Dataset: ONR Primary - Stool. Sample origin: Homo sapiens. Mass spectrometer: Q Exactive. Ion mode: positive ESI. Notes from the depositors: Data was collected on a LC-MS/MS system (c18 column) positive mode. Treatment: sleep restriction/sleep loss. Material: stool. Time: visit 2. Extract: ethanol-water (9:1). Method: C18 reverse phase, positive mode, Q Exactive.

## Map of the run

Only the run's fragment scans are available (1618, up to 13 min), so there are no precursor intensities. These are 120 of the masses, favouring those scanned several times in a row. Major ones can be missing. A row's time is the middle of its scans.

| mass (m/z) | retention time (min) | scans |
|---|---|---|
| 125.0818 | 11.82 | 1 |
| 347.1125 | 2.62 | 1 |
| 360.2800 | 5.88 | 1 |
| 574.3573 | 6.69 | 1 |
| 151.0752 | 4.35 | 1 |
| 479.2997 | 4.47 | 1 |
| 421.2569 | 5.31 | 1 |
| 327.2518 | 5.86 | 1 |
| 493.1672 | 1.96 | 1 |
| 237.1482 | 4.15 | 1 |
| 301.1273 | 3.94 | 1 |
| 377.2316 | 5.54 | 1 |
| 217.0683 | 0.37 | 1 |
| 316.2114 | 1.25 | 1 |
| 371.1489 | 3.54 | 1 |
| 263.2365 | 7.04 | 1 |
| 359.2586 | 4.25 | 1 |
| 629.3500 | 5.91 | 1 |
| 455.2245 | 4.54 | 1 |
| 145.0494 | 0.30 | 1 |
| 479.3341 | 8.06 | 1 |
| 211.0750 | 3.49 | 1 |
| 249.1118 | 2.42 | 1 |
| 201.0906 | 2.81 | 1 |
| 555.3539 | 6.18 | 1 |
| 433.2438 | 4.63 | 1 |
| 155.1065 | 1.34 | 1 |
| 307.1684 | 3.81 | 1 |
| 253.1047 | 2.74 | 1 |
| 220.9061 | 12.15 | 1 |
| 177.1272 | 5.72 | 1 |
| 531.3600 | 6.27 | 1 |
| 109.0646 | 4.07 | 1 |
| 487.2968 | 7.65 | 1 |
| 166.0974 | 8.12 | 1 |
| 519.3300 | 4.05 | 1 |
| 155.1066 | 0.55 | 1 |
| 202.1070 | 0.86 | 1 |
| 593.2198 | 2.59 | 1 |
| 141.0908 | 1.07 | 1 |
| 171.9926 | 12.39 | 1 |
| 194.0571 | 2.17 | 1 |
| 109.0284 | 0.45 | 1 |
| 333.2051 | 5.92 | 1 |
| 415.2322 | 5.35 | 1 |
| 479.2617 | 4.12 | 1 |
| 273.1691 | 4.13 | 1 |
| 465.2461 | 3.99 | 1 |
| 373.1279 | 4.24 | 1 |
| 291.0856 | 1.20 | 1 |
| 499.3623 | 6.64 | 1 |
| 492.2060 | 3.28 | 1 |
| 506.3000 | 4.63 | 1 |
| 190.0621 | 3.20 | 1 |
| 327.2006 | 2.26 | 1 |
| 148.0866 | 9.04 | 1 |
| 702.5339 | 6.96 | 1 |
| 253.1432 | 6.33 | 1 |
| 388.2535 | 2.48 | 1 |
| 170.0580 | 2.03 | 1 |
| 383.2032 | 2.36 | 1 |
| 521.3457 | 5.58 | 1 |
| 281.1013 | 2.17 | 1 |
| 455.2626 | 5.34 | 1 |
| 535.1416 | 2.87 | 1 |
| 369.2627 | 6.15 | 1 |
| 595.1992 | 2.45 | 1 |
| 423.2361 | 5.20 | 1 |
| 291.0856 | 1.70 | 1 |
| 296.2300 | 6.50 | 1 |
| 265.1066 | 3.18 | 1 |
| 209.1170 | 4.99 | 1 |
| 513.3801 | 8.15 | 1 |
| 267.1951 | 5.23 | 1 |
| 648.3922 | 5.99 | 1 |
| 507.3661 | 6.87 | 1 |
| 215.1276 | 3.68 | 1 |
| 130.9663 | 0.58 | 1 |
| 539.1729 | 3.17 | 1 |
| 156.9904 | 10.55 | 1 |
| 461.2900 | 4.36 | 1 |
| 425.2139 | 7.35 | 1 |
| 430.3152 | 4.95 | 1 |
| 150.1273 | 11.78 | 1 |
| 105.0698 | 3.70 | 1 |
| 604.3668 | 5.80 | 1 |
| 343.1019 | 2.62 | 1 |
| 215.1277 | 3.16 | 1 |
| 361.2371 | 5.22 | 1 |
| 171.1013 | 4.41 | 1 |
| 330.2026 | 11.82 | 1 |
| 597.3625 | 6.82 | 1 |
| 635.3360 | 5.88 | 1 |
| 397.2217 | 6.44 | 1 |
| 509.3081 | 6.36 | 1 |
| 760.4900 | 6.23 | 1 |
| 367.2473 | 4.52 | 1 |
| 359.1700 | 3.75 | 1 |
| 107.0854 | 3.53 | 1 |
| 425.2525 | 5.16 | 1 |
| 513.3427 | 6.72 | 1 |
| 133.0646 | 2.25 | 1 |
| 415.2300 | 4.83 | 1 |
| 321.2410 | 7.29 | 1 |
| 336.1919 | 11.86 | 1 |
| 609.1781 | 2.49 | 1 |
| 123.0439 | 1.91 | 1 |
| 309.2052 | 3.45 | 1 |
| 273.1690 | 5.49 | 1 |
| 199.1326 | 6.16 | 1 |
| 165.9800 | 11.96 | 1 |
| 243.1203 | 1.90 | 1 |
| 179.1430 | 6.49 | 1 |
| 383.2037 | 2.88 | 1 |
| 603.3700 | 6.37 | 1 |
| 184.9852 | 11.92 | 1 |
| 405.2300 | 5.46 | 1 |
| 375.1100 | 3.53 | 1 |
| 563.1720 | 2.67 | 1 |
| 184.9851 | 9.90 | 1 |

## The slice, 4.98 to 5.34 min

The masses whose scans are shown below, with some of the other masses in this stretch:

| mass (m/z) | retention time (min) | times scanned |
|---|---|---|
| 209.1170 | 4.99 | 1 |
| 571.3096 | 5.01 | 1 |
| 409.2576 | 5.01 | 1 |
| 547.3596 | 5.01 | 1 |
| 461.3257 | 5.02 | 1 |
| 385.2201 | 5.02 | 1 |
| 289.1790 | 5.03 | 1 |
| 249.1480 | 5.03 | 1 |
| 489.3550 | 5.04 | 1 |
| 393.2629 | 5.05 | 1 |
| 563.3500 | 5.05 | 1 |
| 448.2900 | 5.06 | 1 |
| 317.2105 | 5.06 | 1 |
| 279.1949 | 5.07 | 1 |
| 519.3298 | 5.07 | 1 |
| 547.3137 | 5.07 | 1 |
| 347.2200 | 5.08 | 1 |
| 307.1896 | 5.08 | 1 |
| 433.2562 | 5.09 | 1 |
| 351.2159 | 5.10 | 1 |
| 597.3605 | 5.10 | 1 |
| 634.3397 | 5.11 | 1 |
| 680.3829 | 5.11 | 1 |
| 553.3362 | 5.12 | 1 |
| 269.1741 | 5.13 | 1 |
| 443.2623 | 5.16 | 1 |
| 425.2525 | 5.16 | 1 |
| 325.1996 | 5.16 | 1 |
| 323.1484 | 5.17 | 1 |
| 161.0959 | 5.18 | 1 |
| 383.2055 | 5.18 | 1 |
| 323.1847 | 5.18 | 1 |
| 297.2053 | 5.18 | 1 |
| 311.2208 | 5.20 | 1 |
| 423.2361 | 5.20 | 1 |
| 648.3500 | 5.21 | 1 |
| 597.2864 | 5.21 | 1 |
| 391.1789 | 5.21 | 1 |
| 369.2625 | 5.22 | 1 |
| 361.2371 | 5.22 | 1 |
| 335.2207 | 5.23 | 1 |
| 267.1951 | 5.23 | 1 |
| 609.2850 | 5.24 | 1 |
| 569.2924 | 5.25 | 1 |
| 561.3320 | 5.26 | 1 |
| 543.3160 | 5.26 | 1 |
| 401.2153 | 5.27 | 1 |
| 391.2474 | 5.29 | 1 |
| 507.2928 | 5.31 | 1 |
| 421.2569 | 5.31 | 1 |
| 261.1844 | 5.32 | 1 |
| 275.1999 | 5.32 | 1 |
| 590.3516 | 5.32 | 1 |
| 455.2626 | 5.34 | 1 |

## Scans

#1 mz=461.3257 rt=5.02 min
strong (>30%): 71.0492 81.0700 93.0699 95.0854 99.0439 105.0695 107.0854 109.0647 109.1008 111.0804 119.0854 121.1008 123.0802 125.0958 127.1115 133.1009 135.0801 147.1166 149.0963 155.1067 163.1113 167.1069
Composition C28H45O5+; not identified further. Estimated probability 0.93.

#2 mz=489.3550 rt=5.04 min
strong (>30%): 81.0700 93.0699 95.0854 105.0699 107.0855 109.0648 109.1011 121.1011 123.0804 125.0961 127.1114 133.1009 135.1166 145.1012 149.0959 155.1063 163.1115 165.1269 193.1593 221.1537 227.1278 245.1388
Tentative composition C30H49O5+. A better scan would help confirm this. Estimated probability 0.51.

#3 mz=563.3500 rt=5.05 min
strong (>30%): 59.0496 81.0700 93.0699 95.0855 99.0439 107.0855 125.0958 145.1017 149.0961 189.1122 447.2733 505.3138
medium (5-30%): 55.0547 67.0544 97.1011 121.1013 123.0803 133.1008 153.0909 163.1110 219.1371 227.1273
Small ions: 149.0961 C10H13O+, 107.0855 C8H11+, 95.0855 C7H11+, 93.0699 C7H9+, 59.0496 C3H7O+. Tentative formulas, best first: C32H52O6P+ 0.12. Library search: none.

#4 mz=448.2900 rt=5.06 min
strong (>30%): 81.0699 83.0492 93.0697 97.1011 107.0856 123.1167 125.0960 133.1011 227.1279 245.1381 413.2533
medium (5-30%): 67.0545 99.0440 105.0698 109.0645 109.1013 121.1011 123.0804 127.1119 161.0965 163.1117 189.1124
Ion C22H42NO8+, likely [M+NH4]+ of C22H38O8; structure open. Estimated probability 0.92.

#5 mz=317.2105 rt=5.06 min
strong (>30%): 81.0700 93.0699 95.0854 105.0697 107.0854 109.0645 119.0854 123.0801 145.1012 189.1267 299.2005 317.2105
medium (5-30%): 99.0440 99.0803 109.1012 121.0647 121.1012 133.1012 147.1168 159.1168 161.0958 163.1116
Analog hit: FA 18:4;O | [M+H-H2O]+ | delta +42.0106 | +C2H2O. (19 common, 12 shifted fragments) That gives C20H29O3+. The formula is firmer than the structure.

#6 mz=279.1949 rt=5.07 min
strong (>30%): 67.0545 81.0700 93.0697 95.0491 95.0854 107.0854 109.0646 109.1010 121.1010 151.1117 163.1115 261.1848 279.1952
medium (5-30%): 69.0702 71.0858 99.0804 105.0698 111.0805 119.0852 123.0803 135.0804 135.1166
Composition C17H27O3+; not identified further. Estimated probability 0.99.

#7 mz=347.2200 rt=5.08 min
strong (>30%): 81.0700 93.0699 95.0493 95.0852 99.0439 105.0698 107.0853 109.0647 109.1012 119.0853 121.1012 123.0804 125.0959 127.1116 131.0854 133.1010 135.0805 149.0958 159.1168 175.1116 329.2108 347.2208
Tentative composition C21H31O4+. Another ion of the same compound would help confirm this. Estimated probability 0.70.

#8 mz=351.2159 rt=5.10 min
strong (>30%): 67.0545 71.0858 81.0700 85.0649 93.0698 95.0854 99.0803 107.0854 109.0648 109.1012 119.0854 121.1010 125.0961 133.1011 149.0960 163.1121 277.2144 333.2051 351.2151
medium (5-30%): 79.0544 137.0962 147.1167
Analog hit: FA 18:3;O2 | [M+H-H2O]+ | delta +58.0055 | +C2H2O2. (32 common, 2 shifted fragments) That gives C20H31O5+. Treat the relationship as a lead only.

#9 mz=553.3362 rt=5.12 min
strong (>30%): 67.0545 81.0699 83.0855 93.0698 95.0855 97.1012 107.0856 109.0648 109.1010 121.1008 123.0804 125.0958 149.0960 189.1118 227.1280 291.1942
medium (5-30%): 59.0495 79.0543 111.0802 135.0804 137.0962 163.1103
Small ions: 107.0856 C8H11+, 97.1012 C7H13+, 95.0855 C7H11+, 93.0698 C7H9+, 81.0699 C6H9+. Tentative formulas, best first: C30H49O9+ 0.89. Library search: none.

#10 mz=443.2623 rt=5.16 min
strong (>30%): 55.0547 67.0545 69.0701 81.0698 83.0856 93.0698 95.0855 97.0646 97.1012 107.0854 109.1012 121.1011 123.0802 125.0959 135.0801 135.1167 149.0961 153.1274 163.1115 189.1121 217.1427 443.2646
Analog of Sterebin A (CC(=O)C=CC1C(C)(O)C(O)C(O)C2C(C)(C)CCCC21C); mass difference +132.0423, +C5H8O4. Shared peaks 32, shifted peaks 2. Formula C23H38O8, [M+H]+. The formula is firmer than the structure.

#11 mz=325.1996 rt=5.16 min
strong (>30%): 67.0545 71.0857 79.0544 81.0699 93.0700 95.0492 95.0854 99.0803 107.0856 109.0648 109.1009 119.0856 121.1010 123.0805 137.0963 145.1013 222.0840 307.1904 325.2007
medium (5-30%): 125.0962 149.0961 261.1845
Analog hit: FA 18:3;O2 | [M+H-H2O]+ | delta +31.9898 | +O2. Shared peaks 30, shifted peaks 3. That gives C18H29O5+. Treat the relationship as a lead only.

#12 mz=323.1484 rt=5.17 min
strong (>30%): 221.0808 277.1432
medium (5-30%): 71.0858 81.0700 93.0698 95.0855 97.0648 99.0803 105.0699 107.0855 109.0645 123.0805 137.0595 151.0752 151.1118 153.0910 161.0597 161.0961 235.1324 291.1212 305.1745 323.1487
Ion C17H23O6+, likely [M+H]+ of C17H22O6; structure open. Estimated probability 0.74.

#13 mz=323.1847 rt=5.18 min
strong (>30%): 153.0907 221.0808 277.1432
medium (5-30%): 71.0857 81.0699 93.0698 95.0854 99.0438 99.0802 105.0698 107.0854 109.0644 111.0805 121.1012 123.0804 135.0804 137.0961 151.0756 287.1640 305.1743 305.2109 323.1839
Tentative composition C18H27O5+. Another ion of the same compound would help confirm this. Estimated probability 0.85.

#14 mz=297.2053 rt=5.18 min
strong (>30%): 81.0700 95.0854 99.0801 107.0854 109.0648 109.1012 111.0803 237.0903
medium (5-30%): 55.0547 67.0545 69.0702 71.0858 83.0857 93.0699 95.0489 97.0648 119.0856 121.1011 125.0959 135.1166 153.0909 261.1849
Composition C17H29O4+; not identified further. Estimated probability 0.98.

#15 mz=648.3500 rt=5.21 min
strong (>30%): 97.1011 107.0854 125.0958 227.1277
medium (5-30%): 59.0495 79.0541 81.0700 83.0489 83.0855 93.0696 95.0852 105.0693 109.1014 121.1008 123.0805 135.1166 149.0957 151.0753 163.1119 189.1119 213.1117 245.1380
Small ions: 107.0854 C8H11+, 97.1011 C7H13+, 95.0852 C7H11+, 93.0696 C7H9+, 79.0541 C6H7+. Tentative formulas, best first: C31H55NO11P+ 0.39. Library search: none.

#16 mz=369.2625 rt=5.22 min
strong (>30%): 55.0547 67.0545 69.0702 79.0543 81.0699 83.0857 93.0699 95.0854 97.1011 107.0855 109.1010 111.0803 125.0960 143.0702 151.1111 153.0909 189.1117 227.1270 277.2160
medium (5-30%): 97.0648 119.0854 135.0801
Composition C21H37O5+; not identified further. Estimated probability 0.98.

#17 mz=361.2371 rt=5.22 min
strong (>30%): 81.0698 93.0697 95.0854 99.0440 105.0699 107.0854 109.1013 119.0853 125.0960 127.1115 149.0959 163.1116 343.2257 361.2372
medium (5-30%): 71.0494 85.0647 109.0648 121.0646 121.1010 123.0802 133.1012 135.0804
Composition C22H33O4+; not identified further. Estimated probability 0.99.

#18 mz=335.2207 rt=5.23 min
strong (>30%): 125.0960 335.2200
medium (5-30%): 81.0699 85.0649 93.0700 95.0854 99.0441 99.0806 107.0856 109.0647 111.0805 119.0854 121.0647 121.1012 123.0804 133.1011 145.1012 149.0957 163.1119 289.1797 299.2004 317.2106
Composition C20H31O4+; not identified further. Estimated probability 1.00.

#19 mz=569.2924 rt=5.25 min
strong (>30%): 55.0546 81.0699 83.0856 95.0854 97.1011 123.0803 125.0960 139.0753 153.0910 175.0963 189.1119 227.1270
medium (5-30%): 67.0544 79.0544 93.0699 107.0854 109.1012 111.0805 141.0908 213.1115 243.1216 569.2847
Composition C29H45O11+; not identified further. Estimated probability 0.92.

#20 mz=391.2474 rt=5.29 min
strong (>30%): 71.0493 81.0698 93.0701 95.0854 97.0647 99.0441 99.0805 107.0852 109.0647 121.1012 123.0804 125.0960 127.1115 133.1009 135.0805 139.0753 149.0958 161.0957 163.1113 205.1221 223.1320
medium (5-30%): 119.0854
Composition C23H35O5+; not identified further. Estimated probability 1.00.

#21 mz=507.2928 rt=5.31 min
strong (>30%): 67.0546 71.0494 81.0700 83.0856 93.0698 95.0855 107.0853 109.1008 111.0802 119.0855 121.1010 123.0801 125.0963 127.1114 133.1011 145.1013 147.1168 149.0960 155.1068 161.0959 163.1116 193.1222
Tentative composition C28H43O8+. The call may need more than this one scan. Estimated probability 0.52.

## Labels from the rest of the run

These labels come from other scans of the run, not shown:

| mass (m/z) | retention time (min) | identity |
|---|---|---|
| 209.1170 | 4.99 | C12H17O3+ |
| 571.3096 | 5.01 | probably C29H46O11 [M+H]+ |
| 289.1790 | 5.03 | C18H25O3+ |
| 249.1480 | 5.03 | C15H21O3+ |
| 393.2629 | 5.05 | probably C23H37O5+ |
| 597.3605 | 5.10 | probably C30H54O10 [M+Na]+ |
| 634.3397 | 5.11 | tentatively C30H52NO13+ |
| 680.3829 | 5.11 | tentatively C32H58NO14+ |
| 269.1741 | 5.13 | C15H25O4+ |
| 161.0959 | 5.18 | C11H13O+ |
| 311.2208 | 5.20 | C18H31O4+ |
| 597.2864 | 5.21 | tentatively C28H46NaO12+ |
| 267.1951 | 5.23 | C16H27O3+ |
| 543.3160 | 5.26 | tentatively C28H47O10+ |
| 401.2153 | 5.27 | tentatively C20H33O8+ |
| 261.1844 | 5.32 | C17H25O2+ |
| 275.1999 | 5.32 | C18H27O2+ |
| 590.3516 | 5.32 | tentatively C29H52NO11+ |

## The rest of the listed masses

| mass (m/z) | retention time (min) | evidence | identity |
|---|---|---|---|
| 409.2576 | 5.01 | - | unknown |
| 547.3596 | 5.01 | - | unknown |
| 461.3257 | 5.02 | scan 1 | C28H45O5+ |
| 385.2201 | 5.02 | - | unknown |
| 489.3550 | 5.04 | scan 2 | tentatively C30H49O5+ |
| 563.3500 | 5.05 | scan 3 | unknown |
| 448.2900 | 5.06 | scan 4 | probably C22H38O8 [M+NH4]+ |
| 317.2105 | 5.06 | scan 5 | C20H29O3+ |
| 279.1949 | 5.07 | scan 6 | C17H27O3+ |
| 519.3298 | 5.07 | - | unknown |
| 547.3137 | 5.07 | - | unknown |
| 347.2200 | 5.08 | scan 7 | tentatively C21H31O4+ |
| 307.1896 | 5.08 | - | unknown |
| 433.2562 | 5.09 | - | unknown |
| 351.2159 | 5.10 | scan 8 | C20H31O5+ |
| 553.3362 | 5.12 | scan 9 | unknown |
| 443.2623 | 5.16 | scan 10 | probably C23H38O8 [M+H]+ |
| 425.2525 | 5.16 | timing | probably [M+H-H2O]+ of the molecule that gives 443.2623 (C23H38O8) |
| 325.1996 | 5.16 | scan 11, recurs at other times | C18H29O5+ (perhaps background, or a peak's tail) |
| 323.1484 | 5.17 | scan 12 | probably C17H22O6 [M+H]+ |
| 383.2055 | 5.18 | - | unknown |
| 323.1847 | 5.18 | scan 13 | tentatively C18H27O5+ |
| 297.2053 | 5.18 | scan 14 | C17H29O4+ |
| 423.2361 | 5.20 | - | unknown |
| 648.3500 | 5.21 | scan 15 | unknown |
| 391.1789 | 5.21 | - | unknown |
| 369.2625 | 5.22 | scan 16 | C21H37O5+ |
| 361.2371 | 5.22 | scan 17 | C22H33O4+ |
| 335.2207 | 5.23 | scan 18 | C20H31O4+ |
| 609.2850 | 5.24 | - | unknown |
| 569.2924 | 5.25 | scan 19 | C29H45O11+ |
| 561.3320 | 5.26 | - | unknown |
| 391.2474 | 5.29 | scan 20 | C23H35O5+ |
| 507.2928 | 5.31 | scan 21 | tentatively C28H43O8+ |
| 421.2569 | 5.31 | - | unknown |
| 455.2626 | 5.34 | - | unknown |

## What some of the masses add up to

- At 5.16 min, 2 masses probably come from one molecule, C23H38O8: 443.2623 [M+H]+ and 425.2525 [M+H-H2O]+.